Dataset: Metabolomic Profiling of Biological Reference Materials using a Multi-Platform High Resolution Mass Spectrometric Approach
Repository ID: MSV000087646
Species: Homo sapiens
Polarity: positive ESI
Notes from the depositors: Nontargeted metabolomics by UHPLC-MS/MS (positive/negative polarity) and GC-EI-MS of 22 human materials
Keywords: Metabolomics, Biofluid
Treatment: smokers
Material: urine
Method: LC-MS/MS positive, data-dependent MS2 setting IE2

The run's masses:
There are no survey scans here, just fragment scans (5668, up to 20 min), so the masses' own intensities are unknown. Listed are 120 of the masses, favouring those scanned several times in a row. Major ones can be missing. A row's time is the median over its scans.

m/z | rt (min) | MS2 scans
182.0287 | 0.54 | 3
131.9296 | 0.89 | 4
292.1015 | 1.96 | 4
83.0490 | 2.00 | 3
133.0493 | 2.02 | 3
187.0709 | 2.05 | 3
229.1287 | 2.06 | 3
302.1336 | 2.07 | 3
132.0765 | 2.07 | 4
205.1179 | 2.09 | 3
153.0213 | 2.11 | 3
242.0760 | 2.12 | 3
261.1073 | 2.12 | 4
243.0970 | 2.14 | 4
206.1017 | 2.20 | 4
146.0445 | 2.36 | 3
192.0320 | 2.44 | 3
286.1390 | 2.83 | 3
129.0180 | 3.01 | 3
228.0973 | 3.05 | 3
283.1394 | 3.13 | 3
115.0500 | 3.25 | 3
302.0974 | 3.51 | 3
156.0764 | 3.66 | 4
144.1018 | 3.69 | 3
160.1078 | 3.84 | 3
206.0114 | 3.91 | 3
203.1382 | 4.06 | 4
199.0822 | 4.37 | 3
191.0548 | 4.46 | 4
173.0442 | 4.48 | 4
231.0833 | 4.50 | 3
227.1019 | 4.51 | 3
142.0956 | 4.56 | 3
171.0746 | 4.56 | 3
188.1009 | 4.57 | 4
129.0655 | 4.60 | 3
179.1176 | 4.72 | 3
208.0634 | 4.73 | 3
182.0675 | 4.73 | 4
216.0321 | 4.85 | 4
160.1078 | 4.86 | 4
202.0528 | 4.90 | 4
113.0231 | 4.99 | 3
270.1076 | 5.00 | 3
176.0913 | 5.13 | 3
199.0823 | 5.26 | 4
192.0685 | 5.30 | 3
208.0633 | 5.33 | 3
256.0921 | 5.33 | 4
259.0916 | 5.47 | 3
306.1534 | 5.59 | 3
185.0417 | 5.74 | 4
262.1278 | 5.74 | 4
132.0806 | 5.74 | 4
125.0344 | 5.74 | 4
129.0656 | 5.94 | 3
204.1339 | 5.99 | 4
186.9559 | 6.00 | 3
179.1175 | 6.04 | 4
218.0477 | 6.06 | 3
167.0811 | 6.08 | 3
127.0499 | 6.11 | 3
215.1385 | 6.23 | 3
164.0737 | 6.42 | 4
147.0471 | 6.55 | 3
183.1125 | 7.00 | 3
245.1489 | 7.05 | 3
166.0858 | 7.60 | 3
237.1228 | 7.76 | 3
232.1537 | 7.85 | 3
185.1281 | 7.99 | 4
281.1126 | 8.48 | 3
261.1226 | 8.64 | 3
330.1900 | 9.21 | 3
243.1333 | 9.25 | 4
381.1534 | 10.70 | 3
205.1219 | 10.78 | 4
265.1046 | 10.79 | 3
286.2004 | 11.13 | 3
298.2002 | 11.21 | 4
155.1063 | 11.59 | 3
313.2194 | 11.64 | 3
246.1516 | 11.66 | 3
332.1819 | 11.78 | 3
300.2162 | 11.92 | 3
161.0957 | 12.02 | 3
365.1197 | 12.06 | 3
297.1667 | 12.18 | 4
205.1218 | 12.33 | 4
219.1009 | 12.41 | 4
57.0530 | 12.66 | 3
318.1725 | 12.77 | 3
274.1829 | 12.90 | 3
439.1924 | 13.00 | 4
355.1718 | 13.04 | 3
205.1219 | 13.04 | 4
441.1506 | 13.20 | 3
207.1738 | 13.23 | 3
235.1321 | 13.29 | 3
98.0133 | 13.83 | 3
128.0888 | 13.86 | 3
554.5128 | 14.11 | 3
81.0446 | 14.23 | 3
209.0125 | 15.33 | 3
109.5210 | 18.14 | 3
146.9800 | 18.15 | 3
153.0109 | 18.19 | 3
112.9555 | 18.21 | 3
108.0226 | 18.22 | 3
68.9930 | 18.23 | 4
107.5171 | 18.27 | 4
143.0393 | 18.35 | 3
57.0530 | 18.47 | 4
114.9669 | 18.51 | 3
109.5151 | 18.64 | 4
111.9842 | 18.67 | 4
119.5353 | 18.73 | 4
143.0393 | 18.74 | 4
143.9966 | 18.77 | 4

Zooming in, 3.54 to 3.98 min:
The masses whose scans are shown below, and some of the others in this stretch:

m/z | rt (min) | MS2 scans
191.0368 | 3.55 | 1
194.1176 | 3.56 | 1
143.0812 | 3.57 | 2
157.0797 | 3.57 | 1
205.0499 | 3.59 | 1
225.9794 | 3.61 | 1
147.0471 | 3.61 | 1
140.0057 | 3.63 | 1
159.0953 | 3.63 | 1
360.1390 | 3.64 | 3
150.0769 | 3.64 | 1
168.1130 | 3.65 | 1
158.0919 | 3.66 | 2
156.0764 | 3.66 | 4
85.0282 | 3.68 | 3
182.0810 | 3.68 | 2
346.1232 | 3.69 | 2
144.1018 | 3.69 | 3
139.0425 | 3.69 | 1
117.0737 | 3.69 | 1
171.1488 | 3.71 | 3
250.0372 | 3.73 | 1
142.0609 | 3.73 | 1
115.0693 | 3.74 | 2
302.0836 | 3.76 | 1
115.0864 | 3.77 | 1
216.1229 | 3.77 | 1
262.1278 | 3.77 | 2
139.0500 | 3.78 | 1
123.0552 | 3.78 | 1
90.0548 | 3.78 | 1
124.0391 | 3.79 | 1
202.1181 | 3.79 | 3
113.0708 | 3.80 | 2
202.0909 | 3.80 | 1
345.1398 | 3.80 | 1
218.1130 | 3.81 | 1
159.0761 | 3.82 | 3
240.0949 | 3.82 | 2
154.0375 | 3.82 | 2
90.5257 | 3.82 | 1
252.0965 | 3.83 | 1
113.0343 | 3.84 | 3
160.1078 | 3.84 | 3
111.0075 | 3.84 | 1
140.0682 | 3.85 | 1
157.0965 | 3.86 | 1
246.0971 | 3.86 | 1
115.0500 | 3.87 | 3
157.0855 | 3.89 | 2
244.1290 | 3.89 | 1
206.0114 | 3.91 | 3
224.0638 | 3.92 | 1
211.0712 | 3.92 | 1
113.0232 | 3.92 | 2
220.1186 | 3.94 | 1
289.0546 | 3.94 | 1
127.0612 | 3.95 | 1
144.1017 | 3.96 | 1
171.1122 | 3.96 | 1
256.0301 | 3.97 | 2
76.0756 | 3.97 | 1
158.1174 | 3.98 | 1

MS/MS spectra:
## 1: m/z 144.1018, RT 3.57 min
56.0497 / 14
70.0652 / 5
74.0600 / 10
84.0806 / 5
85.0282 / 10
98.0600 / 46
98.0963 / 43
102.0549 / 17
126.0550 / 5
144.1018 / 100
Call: The ion is C7H14NO2+.
Peaks: 56.0497 C3H6N+ loss of C4H8O2; 70.0652 C4H8N+ loss of C3H6O2; 74.0600 C3H8NO+ loss of C4H6O; 84.0806 C5H10N+ loss of C2H4O2; 85.0282 C4H5O2+ loss of C3H9N; 98.0600 C5H8NO+ loss of C2H6O; 98.0963 C6H12N+ loss of CH2O2; 102.0549 C4H8NO2+ loss of C3H6; 144.1018 C7H14NO2+ (precursor)

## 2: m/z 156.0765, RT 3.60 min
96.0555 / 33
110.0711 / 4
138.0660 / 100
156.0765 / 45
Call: Ion C6H10N3O2+, likely [M+H]+ of C6H9N3O2; structure open.
Structure candidates for C6H9N3O2 [M+H]+, most likely first: 3-(2-amino-1H-imidazol-5-yl)propanoic acid, Nc1ncc(CCC(=O)O)[nH]1: 0.23; not listed: 0.77
Peaks: 96.0555 C4H6N3+ loss of C2H4O2; 110.0711 C5H8N3+ loss of CH2O2; 138.0660 C6H8N3O+ loss of H2O; 156.0765 C6H10N3O2+ (precursor)

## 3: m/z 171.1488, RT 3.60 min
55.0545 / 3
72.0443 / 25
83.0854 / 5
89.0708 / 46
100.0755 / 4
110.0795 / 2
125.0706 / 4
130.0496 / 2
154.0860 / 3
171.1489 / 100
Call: Ion C9H19N2O+, likely [M+H]+ of C9H18N2O; structure open.
Structure candidates for C9H18N2O [M+H]+, most likely first: 3-Cyclohexyl-1,1-dimethylurea, CN(C)C(=O)NC1CCCCC1: 0.27; not listed: 0.73
Peaks: 55.0545 C4H7+; 72.0443 C3H6NO+ loss of C6H13N; 83.0854 C6H11+ loss of C3H8N2O; 89.0708 C3H9N2O+ loss of C6H10; 100.0755 C5H10NO+ loss of C4H9N; 171.1489 C9H19N2O+ (precursor)

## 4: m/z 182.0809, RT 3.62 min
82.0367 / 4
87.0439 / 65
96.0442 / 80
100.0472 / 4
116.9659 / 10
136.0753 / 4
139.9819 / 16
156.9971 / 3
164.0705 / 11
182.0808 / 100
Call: The ion is C9H12NO3+.
Structure candidates for C9H11NO3 [M+H]+, most likely first: 4-(4-oxo-1-pyridinyl)butanoic acid, O=C(O)CCCn1ccc(=O)cc1: 0.37; O=C([O-])CCC[n+]1cccc(O)c1 (in silico): 0.03; not listed: 0.60
Peaks: 87.0439 C4H7O2+ loss of C5H5NO; 96.0442 C5H6NO+ loss of C4H6O2; 136.0753 C8H10NO+ loss of CH2O2; 164.0705 C9H10NO2+ loss of H2O; 182.0808 C9H12NO3+ (precursor)

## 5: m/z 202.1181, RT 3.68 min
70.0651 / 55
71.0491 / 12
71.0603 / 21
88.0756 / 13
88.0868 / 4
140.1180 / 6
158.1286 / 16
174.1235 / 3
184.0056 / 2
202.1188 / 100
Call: Tentative: 2-Oxo-5-(3,3-dimethylguanidine-1-yl)pentanoic acid (C8H15N3O3, [M+H]+), CN(C)C(=N)NCCCC(=O)C(=O)O, or a close isomer.
Peaks: 70.0651 C4H8N+; 71.0603 C3H7N2+; 88.0868 C3H10N3+; 140.1180 C7H14N3+ loss of CH2O3; 158.1286 C7H16N3O+ loss of CO2; 174.1235 C7H16N3O2+ loss of CO; 202.1188 C8H16N3O3+ (precursor)

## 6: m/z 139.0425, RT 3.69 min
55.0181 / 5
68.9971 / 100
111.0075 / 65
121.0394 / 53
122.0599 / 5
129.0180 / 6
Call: No formula scored well. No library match.

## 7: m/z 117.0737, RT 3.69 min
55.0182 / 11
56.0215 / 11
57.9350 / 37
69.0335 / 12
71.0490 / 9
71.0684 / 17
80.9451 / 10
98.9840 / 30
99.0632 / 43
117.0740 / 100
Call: The ion is C5H10NO2+. What was isolated is the M+1 isotope of that ion.

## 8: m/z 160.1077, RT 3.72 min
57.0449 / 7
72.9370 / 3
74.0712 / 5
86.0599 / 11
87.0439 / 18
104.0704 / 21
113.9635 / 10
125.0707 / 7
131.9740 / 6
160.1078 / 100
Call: Tentatively 4-[(N'-methylcarbamimidoyl)amino]butanoic acid, CN=C(N)NCCCC(=O)O (C6H13N3O2, [M+H]+).
Structure candidates for C6H13N3O2 [M+H]+, most likely first: 4-[(N'-methylcarbamimidoyl)amino]butanoic acid, CN=C(N)NCCCC(=O)O: 0.51; not listed: 0.49
Peaks: 57.0449 C2H5N2+; 86.0599 C4H8NO+ loss of C2H6N2O; 87.0439 C4H7O2+ loss of C2H7N3; 104.0704 C4H10NO2+ loss of C2H4N2; 125.0707 C6H9N2O+ loss of H2O + NH3; 160.1078 C6H14N3O2+ (precursor)

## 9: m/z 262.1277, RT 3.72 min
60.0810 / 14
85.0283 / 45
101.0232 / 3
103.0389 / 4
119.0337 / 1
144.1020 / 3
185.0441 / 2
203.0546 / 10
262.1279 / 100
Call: CAR 4:1;O2, C11H19NO6, [M+H]+ (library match). The places of the oxygens and of any double bond are not determined. Compound class: acylcarnitine.
Peaks: 60.0810 C3H10N+; 85.0283 C4H5O2+; 101.0232 C4H5O3+; 103.0389 C4H7O3+; 144.1020 C7H14NO2+; 185.0441 C8H9O5+; 203.0546 C8H11O6+ loss of C3H9N; 262.1279 C11H20NO6+ (precursor)

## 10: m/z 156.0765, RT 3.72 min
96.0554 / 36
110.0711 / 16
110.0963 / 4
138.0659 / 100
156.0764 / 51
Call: Ion C6H10N3O2+, likely [M+H]+ of C6H9N3O2; structure open.
Structure candidates for C6H9N3O2 [M+H]+, most likely first: 3-(2-amino-1H-imidazol-5-yl)propanoic acid, Nc1ncc(CCC(=O)O)[nH]1: 0.23; not listed: 0.77
Peaks: 96.0554 C4H6N3+ loss of C2H4O2; 110.0711 C5H8N3+ loss of CH2O2; 138.0659 C6H8N3O+ loss of H2O; 156.0764 C6H10N3O2+ (precursor)

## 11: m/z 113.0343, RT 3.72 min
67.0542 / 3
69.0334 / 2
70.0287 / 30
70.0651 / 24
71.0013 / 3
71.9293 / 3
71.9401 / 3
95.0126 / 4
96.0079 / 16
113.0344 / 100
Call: Ion C4H5N2O2+, likely [M+H]+ of C4H4N2O2; structure open.
Structure candidates for C4H4N2O2 [M+H]+, most likely first: Uracil, O=c1cc[nH]c(=O)[nH]1: 0.47; not listed: 0.53
Peaks: 70.0287 C3H4NO+ loss of HNCO; 96.0079 C4H2NO2+ loss of NH3; 113.0344 C4H5N2O2+ (precursor)

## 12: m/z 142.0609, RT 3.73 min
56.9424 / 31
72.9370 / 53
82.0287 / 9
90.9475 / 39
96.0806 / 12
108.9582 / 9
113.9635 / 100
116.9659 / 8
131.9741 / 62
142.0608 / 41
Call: Reads as inorganic or metal-containing ion.

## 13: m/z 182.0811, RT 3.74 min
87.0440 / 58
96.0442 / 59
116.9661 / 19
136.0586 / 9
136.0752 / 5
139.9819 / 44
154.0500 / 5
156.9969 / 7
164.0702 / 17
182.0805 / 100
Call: The ion is C9H12NO3+.
Structure candidates for C9H11NO3 [M+H]+, most likely first: 4-(4-oxo-1-pyridinyl)butanoic acid, O=C(O)CCCn1ccc(=O)cc1: 0.37; O=C([O-])CCC[n+]1cccc(O)c1 (in silico): 0.03; not listed: 0.60
Peaks: 87.0440 C4H7O2+ loss of C5H5NO; 96.0442 C5H6NO+ loss of C4H6O2; 136.0752 C8H10NO+ loss of CH2O2; 154.0500 C7H8NO3+ loss of C2H4; 164.0702 C9H10NO2+ loss of H2O; 182.0805 C9H12NO3+ (precursor)

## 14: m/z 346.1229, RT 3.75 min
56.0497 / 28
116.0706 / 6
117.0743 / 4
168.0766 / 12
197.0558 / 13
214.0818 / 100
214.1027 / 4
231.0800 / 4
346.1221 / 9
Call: Tentatively 3-(3-amino-3-carboxypropyl)uridine, NC(CCn1c(=O)ccn(C2OC(CO)C(O)C2O)c1=O)C(=O)O (C13H19N3O8, [M+H]+).
Structure candidates for C13H19N3O8 [M+H]+, most likely first: 3-(3-amino-3-carboxypropyl)uridine, NC(CCn1c(=O)ccn(C2OC(CO)C(O)C2O)c1=O)C(=O)O: 0.66; not listed: 0.34
Peaks: 56.0497 C3H6N+; 116.0706 C5H10NO2+; 168.0766 C7H10N3O2+; 197.0558 C8H9N2O4+; 214.0818 C8H12N3O4+; 346.1221 C13H20N3O8+ (precursor)

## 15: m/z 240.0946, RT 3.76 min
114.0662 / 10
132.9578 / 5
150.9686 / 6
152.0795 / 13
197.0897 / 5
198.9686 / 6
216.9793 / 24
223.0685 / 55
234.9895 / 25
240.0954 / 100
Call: Likely Acetylcitrulline, CC(=O)NC(CCCNC(N)=O)C(=O)O (C8H15N3O4, [M+Na]+). Likely class: Carboxylic acids and derivatives. Another ion of the same compound would help confirm this.
Peaks: 114.0662 C4H8N3O+; 152.0795 C5H11N3NaO+ loss of C3H4O3; 197.0897 C7H14N2NaO3+ loss of HNCO; 223.0685 C8H12N2NaO4+ loss of NH3; 240.0954 C8H15N3NaO4+ (precursor)

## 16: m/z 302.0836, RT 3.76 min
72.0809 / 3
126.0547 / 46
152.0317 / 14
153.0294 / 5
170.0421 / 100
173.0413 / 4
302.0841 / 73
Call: Ion C10H17NNaO8+, likely [M+Na]+ of C10H17NO8; structure open.
Structure candidates for C10H17NO8 [M+Na]+, most likely first: CC(=O)NC(COC1OCC(O)C(O)C1O)C(=O)O (in silico): 0.14; not listed: 0.86
Peaks: 126.0547 C6H8NO2+; 152.0317 C5H7NNaO3+; 170.0421 C5H9NNaO4+; 302.0841 C10H17NNaO8+ (precursor)

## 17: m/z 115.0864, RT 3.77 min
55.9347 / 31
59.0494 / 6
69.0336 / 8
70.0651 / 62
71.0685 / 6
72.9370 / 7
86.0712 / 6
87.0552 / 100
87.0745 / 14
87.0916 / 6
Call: Ion formula probably C5H11N2O+. Possibly formed in the source.
Peaks: 59.0494 C3H7O+ loss of C2H4N2; 69.0336 C4H5O+ loss of CH6N2; 70.0651 C4H8N+ loss of CH3NO; 87.0552 C3H7N2O+ loss of C2H4; 87.0916 C4H11N2+ loss of CO

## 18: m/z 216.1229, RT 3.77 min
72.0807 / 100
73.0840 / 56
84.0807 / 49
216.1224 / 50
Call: Ion C10H18NO4+, likely [M+H]+ of C10H17NO4; structure open.
Peaks: 72.0807 C4H10N+; 84.0807 C5H10N+; 216.1224 C10H18NO4+ (precursor)

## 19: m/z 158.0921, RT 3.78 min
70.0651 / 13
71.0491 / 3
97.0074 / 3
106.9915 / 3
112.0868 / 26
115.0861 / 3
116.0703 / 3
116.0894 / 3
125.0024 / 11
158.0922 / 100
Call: Ion C6H12N3O2+, likely [M+H]+ of C6H11N3O2; structure open. Likely class: Carboxylic acids and derivatives.
Structure candidates for C6H11N3O2 [M+H]+, most likely first: NC1=NCCCC(C(=O)O)N1: 0.24; not listed: 0.76
Peaks: 70.0651 C4H8N+ loss of C2H4N2O2; 71.0491 C4H7O+ loss of C2H5N3O; 112.0868 C5H10N3+ loss of CH2O2; 115.0861 C5H11N2O+ loss of HNCO; 116.0703 C5H10NO2+ loss of CH2N2; 158.0922 C6H12N3O2+ (precursor)

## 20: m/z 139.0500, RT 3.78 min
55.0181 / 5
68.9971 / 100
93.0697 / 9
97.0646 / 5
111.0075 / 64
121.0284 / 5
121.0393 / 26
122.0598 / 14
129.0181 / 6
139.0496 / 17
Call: Ion C6H7N2O2+, likely [M+H]+ of C6H6N2O2; structure open. This scan alone may not settle the call.
Structure candidates for C6H6N2O2 [M+H]+, most likely first: 2-aminonicotinic acid, Nc1ncccc1C(=O)O: 0.31; Urocanic acid, O=C(O)C=Cc1cnc[nH]1: 0.10; 2-methanimidoyl-1H-pyrrole-3-carboxylic acid, N=Cc1[nH]ccc1C(=O)O: 0.04; 1H-diazepine-5-carboxylic acid, O=C(O)C1=CC=NNC=C1: 0.03; not listed: 0.52
Peaks: 55.0181 C3H3O+ loss of C3H4N2O; 68.9971 C3HO2+ loss of C3H6N2; 121.0393 C6H5N2O+ loss of H2O; 139.0496 C6H7N2O2+ (precursor)

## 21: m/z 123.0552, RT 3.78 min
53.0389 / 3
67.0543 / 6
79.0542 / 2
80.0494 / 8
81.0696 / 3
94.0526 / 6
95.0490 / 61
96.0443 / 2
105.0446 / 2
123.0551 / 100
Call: The ion is C6H7N2O+.

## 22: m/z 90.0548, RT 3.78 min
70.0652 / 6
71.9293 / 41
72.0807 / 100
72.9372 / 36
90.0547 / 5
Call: Ion formula probably C3H8NO2+. Much of the strong signal is not assigned to this ion.

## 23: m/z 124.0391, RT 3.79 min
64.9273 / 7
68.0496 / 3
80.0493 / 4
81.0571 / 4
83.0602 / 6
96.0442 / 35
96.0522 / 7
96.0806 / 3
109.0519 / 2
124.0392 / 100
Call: Ion C6H6NO2+, likely [M+H]+ of C6H5NO2; structure open. This scan alone may not settle the call.
Structure candidates for C6H5NO2 [M+H]+, most likely first: nicotinic acid, O=C(O)c1cccnc1: 0.34; Isonicotinic acid, O=C(O)c1ccncc1: 0.05; not listed: 0.61
Peaks: 68.0496 C4H6N+ loss of C2O2; 80.0493 C5H6N+ loss of CO2; 96.0442 C5H6NO+ loss of CO; 124.0392 C6H6NO2+ (precursor)

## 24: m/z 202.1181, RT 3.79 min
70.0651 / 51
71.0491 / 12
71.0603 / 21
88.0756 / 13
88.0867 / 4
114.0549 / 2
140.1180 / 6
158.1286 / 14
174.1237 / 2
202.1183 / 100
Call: [M+H]+ of C8H15N3O3. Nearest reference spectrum 2-Oxo-5-(3,3-dimethylguanidine-1-yl)pentanoic acid, CN(C)C(=N)NCCCC(=O)C(=O)O; the fit is partial, so an isomer is as likely.
Peaks: 70.0651 C4H8N+; 71.0603 C3H7N2+; 88.0867 C3H10N3+; 114.0549 C5H8NO2+ loss of C3H8N2O; 140.1180 C7H14N3+ loss of CH2O3; 158.1286 C7H16N3O+ loss of CO2; 174.1237 C7H16N3O2+ loss of CO; 202.1183 C8H16N3O3+ (precursor)

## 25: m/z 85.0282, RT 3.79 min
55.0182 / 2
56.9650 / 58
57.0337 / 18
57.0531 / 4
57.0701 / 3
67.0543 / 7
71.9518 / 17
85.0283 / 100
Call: Ion C4H5O2+, likely [M+H]+ of C4H4O2; structure open.

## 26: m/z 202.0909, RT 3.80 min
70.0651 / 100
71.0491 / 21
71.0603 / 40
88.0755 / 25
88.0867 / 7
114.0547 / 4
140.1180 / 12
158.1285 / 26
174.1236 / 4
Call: Small ions: 88.0755 C4H10NO+, 71.0491 C4H7O+, 70.0651 C4H8N+. Possible markers: 70.0651 (proline immonium). No formula scored well. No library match.

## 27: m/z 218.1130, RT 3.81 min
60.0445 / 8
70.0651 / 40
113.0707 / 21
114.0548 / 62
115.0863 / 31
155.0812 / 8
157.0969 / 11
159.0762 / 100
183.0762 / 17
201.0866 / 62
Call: Appears at about the same time as scan 15, and together they fit one molecule, C8H15N3O4, as [M+Na]+ there and [M+H]+ here. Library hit: Acetylcitrulline; C8H15N3O4; [M+H]+; C(CCNC(N)=O)C(NC(C)=O)C(=O)O. Class: Organic acids and derivatives > Carboxylic acids and derivatives.
Peaks: 60.0445 C2H6NO+; 70.0651 C4H8N+; 113.0707 C5H9N2O+; 114.0548 C5H8NO2+; 115.0863 C5H11N2O+; 155.0812 C7H11N2O2+ loss of CH5NO2; 157.0969 C7H13N2O2+ loss of CH3NO2; 159.0762 C6H11N2O3+ (piece *C(CCCNC(N)=O)C(=O)O); 183.0762 C8H11N2O3+ loss of H2O + NH3; 201.0866 C8H13N2O4+ loss of NH3

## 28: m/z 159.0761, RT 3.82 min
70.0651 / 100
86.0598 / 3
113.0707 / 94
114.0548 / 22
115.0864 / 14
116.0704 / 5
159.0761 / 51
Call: The ion is C6H11N2O3+. Likely class: Carboxylic acids and derivatives. Possibly formed in the source.
Peaks: 70.0651 C4H8N+ loss of C2H3NO3; 113.0707 C5H9N2O+ loss of CH2O2; 114.0548 C5H8NO2+ loss of CH3NO; 115.0864 C5H11N2O+ loss of CO2; 116.0704 C5H10NO2+ loss of HNCO; 159.0761 C6H11N2O3+ (precursor)

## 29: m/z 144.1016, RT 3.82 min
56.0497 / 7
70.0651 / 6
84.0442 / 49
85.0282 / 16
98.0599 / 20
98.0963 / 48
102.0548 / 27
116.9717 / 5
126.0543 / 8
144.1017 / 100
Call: The ion is C7H14NO2+.
Peaks: 56.0497 C3H6N+ loss of C4H8O2; 70.0651 C4H8N+ loss of C3H6O2; 84.0442 C4H6NO+ loss of C3H8O; 85.0282 C4H5O2+ loss of C3H9N; 98.0599 C5H8NO+ loss of C2H6O; 98.0963 C6H12N+ loss of CH2O2; 102.0548 C4H8NO2+ loss of C3H6; 144.1017 C7H14NO2+ (precursor)

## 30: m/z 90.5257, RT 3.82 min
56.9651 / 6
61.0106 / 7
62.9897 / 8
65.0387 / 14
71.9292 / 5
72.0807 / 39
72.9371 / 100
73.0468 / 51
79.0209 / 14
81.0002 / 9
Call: No formula scored well. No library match.

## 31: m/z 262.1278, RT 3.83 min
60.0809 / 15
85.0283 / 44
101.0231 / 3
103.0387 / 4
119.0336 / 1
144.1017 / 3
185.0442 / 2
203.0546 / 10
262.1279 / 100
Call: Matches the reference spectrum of CAR 4:1;O2: C11H19NO6, ion [M+H]+. Belongs to acylcarnitine.
Peaks: 60.0809 C3H10N+; 85.0283 C4H5O2+; 101.0231 C4H5O3+; 103.0387 C4H7O3+; 144.1017 C7H14NO2+; 185.0442 C8H9O5+; 203.0546 C8H11O6+ loss of C3H9N; 262.1279 C11H20NO6+ (precursor)

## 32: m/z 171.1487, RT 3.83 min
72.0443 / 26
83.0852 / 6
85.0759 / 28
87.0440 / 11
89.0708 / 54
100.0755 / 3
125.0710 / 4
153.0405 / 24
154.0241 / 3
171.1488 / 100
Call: Ion C9H19N2O+, likely [M+H]+ of C9H18N2O; structure open.
Structure candidates for C9H18N2O [M+H]+, most likely first: 3-Cyclohexyl-1,1-dimethylurea, CN(C)C(=O)NC1CCCCC1: 0.11; not listed: 0.89
Peaks: 72.0443 C3H6NO+ loss of C6H13N; 83.0852 C6H11+ loss of C3H8N2O; 85.0759 C4H9N2+ loss of C5H10O; 89.0708 C3H9N2O+ loss of C6H10; 100.0755 C5H10NO+ loss of C4H9N; 171.1488 C9H19N2O+ (precursor)

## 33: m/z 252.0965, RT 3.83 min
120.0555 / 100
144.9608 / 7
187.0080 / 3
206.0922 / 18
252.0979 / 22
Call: Losses from the precursor: CH2O2 to 206.0922, C5H8O4 to 120.0555. Small ions: 120.0555 C6H6N3+. Tentative formulas, best first: C11H14N3O4+, score 0.26. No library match.

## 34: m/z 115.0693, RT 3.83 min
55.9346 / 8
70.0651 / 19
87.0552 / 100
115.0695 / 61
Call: Ion formula probably C4H8N3O+. What was isolated is the M+1 isotope of that ion.

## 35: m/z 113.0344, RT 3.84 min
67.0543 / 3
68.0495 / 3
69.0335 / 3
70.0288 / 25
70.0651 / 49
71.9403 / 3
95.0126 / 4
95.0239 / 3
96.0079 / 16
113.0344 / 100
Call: Ion C4H5N2O2+, likely [M+H]+ of C4H4N2O2; structure open.

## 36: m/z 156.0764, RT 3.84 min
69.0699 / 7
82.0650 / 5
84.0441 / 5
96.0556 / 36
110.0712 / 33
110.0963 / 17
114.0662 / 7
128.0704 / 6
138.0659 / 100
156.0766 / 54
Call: Ion C6H10N3O2+, likely [M+H]+ of C6H9N3O2; structure open.
Structure candidates for C6H9N3O2 [M+H]+, most likely first: 3-(2-amino-1H-imidazol-5-yl)propanoic acid, Nc1ncc(CCC(=O)O)[nH]1: 0.22; not listed: 0.78
Peaks: 69.0699 C5H9+ loss of CHN3O2; 82.0650 C5H8N+ loss of CH2N2O2; 84.0441 C4H6NO+ loss of C2H4N2O; 96.0556 C4H6N3+ loss of C2H4O2; 110.0712 C5H8N3+ loss of CH2O2; 114.0662 C4H8N3O+ loss of C2H2O; 138.0659 C6H8N3O+ loss of H2O; 156.0766 C6H10N3O2+ (precursor)

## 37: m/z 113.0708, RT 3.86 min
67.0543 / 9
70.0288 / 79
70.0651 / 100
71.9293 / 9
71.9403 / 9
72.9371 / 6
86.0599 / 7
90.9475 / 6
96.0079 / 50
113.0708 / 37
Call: The ion is C5H9N2O+.
Structure candidates for C5H8N2O [M+H]+, most likely first: 4,5-dimethyl-1,5-dihydroimidazol-2-one, CC1=NC(=O)NC1C: 0.15; 4-methyl-5,6-dihydro-1H-pyrimidin-2-one, CC1=NC(=O)NCC1: 0.11; 2,4-dimethyl-1,2-dihydroimidazol-5-one, CC1=NC(C)NC1=O: 0.08; 2-methyl-2,3-dihydro-1H-pyrimidin-4-one, CC1NC=CC(=O)N1: 0.06; not listed: 0.60
Peaks: 70.0288 C3H4NO+ loss of C2H5N; 70.0651 C4H8N+ loss of HNCO; 86.0599 C4H8NO+ loss of HCN; 113.0708 C5H9N2O+ (precursor)

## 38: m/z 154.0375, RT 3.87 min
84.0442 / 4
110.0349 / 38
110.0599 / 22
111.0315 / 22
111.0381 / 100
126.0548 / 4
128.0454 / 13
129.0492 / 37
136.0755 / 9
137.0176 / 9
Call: Losses from the precursor: HNCO to 111.0315. Small ions: 110.0349 C4H4N3O+. No formula scored well. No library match.

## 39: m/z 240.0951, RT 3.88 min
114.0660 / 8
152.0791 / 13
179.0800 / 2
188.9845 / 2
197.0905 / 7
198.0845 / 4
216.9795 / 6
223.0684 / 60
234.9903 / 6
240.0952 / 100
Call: C8H15N3O4, seen as [M+Na]+; assigned to Acetylcitrulline, CC(=O)NC(CCCNC(N)=O)C(=O)O. Likely class: Carboxylic acids and derivatives.
Structure candidates for C8H15N3O4 [M+Na]+, most likely first: Acetylcitrulline, CC(=O)NC(CCCNC(N)=O)C(=O)O: 0.97; not listed: 0.03
Peaks: 114.0660 C4H8N3O+; 152.0791 C5H11N3NaO+ loss of C3H4O3; 198.0845 C6H13N3NaO3+ loss of C2H2O; 223.0684 C8H12N2NaO4+ loss of NH3; 240.0952 C8H15N3NaO4+ (precursor)

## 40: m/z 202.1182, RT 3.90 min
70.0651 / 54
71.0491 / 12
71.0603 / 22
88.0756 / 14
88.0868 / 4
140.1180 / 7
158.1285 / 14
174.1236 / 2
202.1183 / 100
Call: Level 3: C8H15N3O3 | [M+H]+ | 2-Oxo-5-(3,3-dimethylguanidine-1-yl)pentanoic acid or isomer | C(CCNC(=N)N(C)C)C(=O)C(=O)O.
Peaks: 70.0651 C4H8N+; 71.0603 C3H7N2+; 88.0868 C3H10N3+; 140.1180 C7H14N3+ loss of CH2O3; 158.1285 C7H16N3O+ loss of CO2; 174.1236 C7H16N3O2+ loss of CO; 202.1183 C8H16N3O3+ (precursor)

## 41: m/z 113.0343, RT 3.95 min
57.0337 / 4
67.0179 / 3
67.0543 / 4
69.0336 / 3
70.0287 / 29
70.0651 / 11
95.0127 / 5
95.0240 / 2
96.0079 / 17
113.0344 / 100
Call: Ion C4H5N2O2+, likely [M+H]+ of C4H4N2O2; structure open.
Structure candidates for C4H4N2O2 [M+H]+, most likely first: Uracil, O=c1cc[nH]c(=O)[nH]1: 0.48; not listed: 0.52
Peaks: 57.0337 C3H5O+ loss of CN2O; 70.0287 C3H4NO+ loss of HNCO; 95.0240 C4H3N2O+ loss of H2O; 96.0079 C4H2NO2+ loss of NH3; 113.0344 C4H5N2O2+ (precursor)

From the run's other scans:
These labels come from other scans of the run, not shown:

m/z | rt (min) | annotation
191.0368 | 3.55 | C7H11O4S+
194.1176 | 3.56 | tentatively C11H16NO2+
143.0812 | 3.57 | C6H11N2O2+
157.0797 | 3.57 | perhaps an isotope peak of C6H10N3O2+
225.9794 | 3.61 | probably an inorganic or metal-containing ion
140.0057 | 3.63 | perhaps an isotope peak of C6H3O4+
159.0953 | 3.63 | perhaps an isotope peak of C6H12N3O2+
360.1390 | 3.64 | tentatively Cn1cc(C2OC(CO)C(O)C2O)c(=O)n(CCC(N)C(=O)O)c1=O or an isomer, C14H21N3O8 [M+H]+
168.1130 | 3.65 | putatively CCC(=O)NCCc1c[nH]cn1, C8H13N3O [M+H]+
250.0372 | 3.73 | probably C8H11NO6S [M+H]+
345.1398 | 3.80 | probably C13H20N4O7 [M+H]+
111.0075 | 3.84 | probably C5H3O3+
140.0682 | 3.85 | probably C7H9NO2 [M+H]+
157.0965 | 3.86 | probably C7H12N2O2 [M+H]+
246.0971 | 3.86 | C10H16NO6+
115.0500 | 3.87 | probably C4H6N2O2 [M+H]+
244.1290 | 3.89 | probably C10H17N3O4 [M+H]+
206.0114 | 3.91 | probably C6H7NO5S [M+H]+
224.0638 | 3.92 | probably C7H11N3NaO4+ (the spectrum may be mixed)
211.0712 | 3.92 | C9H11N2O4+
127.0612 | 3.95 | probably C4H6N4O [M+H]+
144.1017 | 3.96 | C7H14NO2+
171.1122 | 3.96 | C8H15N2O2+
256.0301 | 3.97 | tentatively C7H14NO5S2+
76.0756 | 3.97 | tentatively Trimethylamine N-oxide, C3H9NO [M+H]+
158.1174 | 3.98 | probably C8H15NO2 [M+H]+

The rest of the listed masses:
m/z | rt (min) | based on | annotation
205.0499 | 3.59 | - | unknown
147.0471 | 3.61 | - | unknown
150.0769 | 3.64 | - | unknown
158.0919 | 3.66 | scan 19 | probably C6H11N3O2 [M+H]+
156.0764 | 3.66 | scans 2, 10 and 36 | probably C6H9N3O2 [M+H]+
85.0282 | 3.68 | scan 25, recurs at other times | probably C4H4O2 [M+H]+ (perhaps background, or a peak's tail)
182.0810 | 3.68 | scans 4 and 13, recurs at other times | C9H12NO3+ (perhaps background, or a peak's tail)
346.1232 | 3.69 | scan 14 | tentatively 3-(3-amino-3-carboxypropyl)uridine, C13H19N3O8 [M+H]+
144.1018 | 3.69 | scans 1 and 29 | C7H14NO2+
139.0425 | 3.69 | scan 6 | unknown
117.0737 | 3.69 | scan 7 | perhaps an isotope peak of C5H10NO2+
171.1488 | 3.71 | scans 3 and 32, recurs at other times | probably C9H18N2O [M+H]+ (perhaps background, or a peak's tail)
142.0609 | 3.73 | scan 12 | probably an inorganic or metal-containing ion
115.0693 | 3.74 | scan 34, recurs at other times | perhaps an isotope peak of C4H8N3O+ (perhaps background, or a peak's tail)
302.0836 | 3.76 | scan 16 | probably C10H17NO8 [M+Na]+
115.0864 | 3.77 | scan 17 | tentatively C5H11N2O+
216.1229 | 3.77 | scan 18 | probably C10H17NO4 [M+H]+
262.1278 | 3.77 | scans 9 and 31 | putatively CAR 4:1;O2, C11H19NO6 [M+H]+
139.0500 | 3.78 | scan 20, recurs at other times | probably C6H6N2O2 [M+H]+ (perhaps background, or a peak's tail)
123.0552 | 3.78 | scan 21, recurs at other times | probably C6H7N2O+ (perhaps background, or a peak's tail)
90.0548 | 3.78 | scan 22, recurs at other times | tentatively C3H8NO2+ (the spectrum may be mixed) (perhaps background, or a peak's tail)
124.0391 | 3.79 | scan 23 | probably C6H5NO2 [M+H]+
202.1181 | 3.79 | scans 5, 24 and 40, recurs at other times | tentatively 2-Oxo-5-(3,3-dimethylguanidine-1-yl)pentanoic acid or an isomer, C8H15N3O3 [M+H]+ (perhaps background, or a peak's tail)
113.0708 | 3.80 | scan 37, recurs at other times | C5H9N2O+ (perhaps background, or a peak's tail)
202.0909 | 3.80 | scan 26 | unknown
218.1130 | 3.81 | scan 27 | putatively Acetylcitrulline, C8H15N3O4 [M+H]+
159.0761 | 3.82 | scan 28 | C6H11N2O3+
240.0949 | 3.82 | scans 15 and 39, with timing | probably [M+Na]+ of the molecule that gives 218.1130 (putatively Acetylcitrulline)
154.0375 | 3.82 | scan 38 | unknown
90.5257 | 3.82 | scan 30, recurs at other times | unknown (perhaps background, or a peak's tail)
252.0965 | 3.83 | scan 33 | unknown
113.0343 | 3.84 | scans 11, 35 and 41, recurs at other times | probably C4H4N2O2 [M+H]+ (perhaps background, or a peak's tail)
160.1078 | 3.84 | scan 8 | tentatively 4-[(N'-methylcarbamimidoyl)amino]butanoic acid, C6H13N3O2 [M+H]+
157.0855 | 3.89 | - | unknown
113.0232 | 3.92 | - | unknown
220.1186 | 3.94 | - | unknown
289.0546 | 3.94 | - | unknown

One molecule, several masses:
- At 3.81 min, 2 masses probably come from one molecule, putatively Acetylcitrulline (C8H15N3O4): 218.1130 [M+H]+ and 240.0949 [M+Na]+.